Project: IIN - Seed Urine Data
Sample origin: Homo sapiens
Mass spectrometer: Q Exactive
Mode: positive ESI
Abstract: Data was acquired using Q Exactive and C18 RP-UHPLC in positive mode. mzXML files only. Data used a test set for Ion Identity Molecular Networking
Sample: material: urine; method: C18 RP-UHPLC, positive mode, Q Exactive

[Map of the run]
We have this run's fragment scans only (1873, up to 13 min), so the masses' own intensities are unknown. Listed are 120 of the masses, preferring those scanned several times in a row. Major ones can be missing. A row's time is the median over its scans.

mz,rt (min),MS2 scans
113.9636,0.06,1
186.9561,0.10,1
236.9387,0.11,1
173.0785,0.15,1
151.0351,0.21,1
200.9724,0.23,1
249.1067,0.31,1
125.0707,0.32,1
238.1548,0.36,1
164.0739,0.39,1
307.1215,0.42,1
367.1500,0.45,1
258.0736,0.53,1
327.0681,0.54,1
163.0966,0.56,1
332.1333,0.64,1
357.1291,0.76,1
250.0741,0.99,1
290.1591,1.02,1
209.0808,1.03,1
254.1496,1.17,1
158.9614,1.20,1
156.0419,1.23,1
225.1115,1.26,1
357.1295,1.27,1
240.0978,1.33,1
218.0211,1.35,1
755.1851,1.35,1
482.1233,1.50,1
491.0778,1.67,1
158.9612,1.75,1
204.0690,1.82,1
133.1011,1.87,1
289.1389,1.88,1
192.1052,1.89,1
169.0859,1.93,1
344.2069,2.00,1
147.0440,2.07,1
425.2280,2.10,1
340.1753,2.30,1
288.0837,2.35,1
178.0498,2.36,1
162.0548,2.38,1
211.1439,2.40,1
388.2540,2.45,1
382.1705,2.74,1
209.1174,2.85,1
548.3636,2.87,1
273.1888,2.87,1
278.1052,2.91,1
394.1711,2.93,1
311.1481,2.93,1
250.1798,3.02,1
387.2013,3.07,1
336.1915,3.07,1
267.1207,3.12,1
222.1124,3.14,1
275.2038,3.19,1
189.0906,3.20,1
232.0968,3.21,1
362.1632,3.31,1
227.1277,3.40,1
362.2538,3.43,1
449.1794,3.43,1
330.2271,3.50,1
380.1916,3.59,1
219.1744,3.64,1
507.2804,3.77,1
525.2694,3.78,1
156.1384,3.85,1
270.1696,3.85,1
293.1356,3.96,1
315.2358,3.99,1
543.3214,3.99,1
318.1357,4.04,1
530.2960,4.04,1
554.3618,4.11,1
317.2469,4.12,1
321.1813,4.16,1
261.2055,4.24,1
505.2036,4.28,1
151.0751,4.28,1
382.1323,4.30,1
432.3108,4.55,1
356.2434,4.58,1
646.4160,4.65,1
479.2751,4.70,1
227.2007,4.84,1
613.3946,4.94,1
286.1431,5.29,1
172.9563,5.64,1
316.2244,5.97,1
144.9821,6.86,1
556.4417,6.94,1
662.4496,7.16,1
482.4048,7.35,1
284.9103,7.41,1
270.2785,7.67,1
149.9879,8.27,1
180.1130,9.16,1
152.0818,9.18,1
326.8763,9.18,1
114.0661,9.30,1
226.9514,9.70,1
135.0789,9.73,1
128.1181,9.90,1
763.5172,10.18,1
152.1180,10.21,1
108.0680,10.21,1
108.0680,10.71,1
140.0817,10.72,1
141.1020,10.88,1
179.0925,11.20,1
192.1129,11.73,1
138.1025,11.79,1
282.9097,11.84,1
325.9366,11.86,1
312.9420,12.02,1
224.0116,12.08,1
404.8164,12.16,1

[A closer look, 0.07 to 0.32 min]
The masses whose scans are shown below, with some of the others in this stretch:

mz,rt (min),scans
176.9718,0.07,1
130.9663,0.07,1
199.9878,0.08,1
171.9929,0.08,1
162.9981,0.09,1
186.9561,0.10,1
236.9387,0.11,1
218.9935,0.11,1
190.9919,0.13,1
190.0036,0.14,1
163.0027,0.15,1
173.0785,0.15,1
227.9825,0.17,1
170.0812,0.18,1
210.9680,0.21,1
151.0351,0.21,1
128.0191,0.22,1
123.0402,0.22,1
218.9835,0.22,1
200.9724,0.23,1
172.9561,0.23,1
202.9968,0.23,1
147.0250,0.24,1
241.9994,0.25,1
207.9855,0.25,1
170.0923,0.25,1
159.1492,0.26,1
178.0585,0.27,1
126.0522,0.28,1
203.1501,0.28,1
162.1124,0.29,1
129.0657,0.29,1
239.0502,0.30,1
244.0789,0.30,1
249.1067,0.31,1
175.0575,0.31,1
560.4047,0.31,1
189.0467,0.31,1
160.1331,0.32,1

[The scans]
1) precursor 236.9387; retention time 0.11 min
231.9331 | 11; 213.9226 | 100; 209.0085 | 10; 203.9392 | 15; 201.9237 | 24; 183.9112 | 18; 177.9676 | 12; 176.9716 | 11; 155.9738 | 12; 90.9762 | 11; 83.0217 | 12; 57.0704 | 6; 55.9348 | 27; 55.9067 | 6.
Reads as inorganic or metal-containing ion.

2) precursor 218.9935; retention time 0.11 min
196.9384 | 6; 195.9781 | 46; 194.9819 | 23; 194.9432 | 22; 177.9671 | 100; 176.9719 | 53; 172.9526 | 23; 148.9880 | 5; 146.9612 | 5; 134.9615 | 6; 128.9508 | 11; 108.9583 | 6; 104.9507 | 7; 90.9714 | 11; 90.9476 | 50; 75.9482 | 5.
Reads as inorganic or metal-containing ion.

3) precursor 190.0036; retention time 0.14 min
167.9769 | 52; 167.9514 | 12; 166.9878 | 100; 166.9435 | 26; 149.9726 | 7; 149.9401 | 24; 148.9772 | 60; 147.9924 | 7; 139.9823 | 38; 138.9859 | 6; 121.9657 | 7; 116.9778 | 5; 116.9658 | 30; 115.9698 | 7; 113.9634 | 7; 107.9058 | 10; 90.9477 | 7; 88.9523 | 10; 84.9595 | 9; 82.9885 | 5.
Reads as inorganic or metal-containing ion.

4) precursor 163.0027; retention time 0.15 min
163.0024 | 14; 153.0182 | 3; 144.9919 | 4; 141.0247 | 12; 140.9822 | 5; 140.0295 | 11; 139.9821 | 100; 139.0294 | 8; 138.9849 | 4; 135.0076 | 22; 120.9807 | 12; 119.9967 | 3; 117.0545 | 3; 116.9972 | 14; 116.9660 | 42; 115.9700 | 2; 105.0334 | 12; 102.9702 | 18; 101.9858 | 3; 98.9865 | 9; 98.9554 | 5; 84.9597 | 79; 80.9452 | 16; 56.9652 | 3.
Reads as inorganic or metal-containing ion.

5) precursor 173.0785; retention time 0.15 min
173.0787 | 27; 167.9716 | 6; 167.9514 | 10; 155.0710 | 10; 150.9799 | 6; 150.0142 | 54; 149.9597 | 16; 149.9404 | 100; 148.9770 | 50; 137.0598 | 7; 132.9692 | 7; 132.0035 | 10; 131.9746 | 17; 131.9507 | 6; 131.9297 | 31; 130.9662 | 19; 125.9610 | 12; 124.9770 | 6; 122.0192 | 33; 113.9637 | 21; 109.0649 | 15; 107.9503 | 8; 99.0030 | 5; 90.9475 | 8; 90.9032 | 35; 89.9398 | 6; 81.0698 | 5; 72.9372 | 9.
Ion formula probably C6H14NaO4+. This spectrum alone may not be enough to confirm it. Some main peaks are unassigned, so the spectrum may be mixed.

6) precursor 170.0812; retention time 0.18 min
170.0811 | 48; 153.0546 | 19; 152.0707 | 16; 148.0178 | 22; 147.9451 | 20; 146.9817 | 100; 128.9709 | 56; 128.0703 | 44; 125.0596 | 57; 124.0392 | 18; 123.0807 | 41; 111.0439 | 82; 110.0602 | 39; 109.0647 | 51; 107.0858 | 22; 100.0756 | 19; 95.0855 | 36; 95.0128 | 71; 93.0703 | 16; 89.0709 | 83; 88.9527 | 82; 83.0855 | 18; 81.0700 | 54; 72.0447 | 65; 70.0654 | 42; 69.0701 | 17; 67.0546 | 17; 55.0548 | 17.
Likely formula C8H11NO3 ([M+H]+, ion C8H12NO3+). A better scan would help confirm this.
Fragment ions:
- 55.0548 C4H7+
- 67.0546 C5H7+
- 69.0701 C5H9+
- 70.0654 C4H8N+
- 72.0447 C3H6NO+ (loss of C5H6O2)
- 81.0700 C6H9+ (loss of C2H3NO3)
- 83.0855 C6H11+ (loss of C2HNO3)
- 93.0703 C7H9+ (loss of CH3NO3)
- 95.0128 C5H3O2+ (loss of C3H9NO)
- 95.0855 C7H11+ (loss of CHNO3)
- 100.0756 C5H10NO+ (loss of C3H2O2)
- 109.0647 C7H9O+ (loss of CH3NO2)
- 110.0602 C6H8NO+ (loss of C2H4O2)
- 111.0439 C6H7O2+ (loss of C2H5NO)
- 124.0392 C6H6NO2+ (loss of C2H6O)
- 125.0596 C7H9O2+ (loss of CH3NO)
- 128.0703 C6H10NO2+ (loss of C2H2O)
- 152.0707 C8H10NO2+ (loss of H2O)
- 153.0546 C8H9O3+ (loss of NH3)
- 170.0811 C8H12NO3+ (precursor)

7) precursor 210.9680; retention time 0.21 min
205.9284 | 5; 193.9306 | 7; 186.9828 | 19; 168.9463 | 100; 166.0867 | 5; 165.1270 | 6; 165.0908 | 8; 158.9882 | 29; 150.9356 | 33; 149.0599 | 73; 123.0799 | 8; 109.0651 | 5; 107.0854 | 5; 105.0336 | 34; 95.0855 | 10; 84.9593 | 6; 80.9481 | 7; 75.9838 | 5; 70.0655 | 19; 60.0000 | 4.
Reads as inorganic or metal-containing ion. A better scan would help confirm this.

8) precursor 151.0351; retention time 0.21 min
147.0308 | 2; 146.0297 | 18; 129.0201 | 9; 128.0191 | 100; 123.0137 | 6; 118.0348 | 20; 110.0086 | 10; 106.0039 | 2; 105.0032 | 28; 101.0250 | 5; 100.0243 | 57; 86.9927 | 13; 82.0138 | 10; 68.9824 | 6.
Reads as magnesium adduct ion (MgC5H7N2O2+).

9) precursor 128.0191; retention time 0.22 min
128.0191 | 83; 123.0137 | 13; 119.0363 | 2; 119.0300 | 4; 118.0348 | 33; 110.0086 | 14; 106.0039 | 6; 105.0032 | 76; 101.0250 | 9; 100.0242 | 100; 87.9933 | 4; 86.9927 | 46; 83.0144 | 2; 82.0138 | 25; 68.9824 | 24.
Reads as magnesium adduct ion (MgC3H6NO3+).

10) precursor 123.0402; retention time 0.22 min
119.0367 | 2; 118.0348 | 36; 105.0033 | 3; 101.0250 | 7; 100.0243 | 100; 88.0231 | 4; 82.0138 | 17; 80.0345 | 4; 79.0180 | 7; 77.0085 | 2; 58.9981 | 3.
Reads as magnesium adduct ion (MgC4H7N2O+).

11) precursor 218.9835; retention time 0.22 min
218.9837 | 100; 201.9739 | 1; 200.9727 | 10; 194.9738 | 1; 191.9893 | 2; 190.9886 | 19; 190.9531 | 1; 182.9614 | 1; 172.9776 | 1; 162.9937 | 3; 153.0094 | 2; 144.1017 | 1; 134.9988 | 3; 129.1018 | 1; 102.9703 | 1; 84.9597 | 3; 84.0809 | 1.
Ion formula probably C7H4N2NaO3S+. This spectrum alone may not be enough to confirm it.
Fragment ions:
- 134.9988 C4H4N2NaS+ (loss of C3O3)
- 162.9937 C5H4N2NaOS+ (loss of C2O2)
- 190.9886 C6H4N2NaO2S+ (loss of CO)
- 218.9837 C7H4N2NaO3S+ (precursor)

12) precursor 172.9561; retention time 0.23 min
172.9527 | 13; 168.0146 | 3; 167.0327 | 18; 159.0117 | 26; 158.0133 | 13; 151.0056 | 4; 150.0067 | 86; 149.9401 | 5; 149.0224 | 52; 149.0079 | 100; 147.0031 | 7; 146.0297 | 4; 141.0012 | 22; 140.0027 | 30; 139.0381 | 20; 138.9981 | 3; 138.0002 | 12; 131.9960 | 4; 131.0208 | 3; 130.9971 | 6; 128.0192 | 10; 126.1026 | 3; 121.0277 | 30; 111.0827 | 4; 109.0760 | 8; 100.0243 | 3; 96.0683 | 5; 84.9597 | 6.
Reads as inorganic or metal-containing ion. A better scan would help confirm this.

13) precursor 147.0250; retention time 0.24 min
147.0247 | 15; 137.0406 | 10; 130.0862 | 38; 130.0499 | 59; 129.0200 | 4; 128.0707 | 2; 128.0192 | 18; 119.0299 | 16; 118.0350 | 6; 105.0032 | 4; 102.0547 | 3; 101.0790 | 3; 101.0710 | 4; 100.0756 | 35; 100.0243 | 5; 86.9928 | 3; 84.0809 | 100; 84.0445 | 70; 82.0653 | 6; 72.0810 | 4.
Neutral losses: CO to 119.0299. Formula: undetermined. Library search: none.

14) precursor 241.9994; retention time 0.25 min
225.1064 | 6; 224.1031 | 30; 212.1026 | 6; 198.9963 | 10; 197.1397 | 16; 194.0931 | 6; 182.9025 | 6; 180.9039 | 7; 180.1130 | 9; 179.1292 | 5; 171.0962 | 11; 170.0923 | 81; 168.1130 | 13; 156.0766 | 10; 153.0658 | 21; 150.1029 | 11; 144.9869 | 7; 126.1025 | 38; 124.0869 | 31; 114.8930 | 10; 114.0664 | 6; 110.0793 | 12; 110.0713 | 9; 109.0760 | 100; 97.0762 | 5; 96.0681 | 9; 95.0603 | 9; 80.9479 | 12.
Formula: undetermined. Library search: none.

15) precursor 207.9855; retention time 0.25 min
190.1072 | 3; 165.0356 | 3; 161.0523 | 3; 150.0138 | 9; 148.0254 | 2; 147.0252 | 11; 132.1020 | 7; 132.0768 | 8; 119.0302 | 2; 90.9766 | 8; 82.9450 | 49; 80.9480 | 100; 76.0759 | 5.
Reads as inorganic or metal-containing ion. A better scan would help confirm this.

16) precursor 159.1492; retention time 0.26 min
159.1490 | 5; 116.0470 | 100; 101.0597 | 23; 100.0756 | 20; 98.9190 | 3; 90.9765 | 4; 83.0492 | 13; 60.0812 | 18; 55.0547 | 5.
Composition C8H19N2O+; not identified further. Some main peaks are unassigned, so the spectrum may be mixed.

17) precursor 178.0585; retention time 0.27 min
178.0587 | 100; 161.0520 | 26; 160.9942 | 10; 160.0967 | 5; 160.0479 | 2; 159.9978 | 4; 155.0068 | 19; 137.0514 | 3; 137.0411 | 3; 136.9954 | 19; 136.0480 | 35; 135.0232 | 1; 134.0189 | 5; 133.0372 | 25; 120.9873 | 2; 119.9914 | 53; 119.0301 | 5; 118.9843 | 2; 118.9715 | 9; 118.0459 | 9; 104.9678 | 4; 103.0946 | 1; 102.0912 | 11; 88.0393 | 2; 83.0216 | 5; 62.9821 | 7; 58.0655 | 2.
Composition C6H9N3NaO2+; not identified further.

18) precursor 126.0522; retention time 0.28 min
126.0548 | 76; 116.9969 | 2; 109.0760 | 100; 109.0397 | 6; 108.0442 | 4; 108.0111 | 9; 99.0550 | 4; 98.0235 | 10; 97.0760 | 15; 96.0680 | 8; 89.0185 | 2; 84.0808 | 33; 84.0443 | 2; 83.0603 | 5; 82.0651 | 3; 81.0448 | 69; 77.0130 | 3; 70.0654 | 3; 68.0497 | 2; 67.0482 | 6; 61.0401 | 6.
Likely formula C6H7NO2 ([M+H]+, ion C6H8NO2+).

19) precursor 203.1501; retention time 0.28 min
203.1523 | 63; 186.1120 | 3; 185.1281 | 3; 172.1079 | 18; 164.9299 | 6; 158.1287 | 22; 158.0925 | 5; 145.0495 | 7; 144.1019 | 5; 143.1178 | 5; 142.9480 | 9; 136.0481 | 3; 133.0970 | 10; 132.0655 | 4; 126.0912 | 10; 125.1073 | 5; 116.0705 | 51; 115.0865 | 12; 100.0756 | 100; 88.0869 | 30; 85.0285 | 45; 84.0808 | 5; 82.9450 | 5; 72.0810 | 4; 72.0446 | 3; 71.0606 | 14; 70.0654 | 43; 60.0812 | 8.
Neutral losses: CH5N to 172.1079, CH3NO to 158.1287. Tentative formulas, best first: C8H19N4O2+ 0.72. Top candidate: [M+H]+ of C8H18N4O2. If C8H19N4O2+: assigned product ions: 172.1079 C7H14N3O2+, 158.1287 C7H16N3O+, 158.0925 C6H12N3O2+, 144.1019 C7H14NO2+, 143.1178 C7H15N2O+, 133.0970 C5H13N2O2+, 126.0912 C7H12NO+, 125.1073 C7H13N2+, 116.0705 C5H10NO2+, 115.0865 C5H11N2O+, 100.0756 C5H10NO+, 88.0869 C3H10N3+, 85.0285 C4H5O2+, 84.0808 C5H10N+, 71.0606 C3H7N2+, 70.0654 C4H8N+, 60.0812 C3H10N+. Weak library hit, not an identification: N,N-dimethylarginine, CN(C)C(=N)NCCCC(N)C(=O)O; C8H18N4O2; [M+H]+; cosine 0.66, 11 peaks. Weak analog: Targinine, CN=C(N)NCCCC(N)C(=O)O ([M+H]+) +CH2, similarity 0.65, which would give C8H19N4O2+.

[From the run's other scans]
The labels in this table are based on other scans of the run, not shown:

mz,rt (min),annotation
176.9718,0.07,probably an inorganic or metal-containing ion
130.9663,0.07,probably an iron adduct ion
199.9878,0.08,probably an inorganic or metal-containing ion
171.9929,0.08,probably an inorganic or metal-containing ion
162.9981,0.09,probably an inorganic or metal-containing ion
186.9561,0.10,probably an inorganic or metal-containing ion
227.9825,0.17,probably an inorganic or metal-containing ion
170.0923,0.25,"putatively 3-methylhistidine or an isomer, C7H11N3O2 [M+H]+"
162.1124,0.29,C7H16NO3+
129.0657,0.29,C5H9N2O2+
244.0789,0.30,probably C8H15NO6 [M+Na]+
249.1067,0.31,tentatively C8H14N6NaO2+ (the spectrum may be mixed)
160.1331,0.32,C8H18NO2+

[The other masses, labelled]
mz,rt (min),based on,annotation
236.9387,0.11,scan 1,probably an inorganic or metal-containing ion
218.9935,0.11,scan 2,probably an inorganic or metal-containing ion
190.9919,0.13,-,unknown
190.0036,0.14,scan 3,probably an inorganic or metal-containing ion
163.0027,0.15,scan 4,probably an inorganic or metal-containing ion
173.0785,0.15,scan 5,tentatively C6H14NaO4+ (the spectrum may be mixed)
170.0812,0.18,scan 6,probably C8H11NO3 [M+H]+
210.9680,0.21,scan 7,probably an inorganic or metal-containing ion
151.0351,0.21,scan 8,probably a magnesium adduct ion
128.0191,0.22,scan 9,probably a magnesium adduct ion
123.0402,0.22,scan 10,probably a magnesium adduct ion
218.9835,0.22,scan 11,tentatively C7H4N2NaO3S+
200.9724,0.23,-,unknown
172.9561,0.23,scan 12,probably an inorganic or metal-containing ion
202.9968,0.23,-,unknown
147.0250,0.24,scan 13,unknown
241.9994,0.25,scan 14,unknown
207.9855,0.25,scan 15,probably an inorganic or metal-containing ion
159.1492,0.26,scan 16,probably C8H19N2O+ (the spectrum may be mixed)
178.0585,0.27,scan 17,probably C6H9N3NaO2+
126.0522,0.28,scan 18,probably C6H7NO2 [M+H]+
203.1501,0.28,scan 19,unknown
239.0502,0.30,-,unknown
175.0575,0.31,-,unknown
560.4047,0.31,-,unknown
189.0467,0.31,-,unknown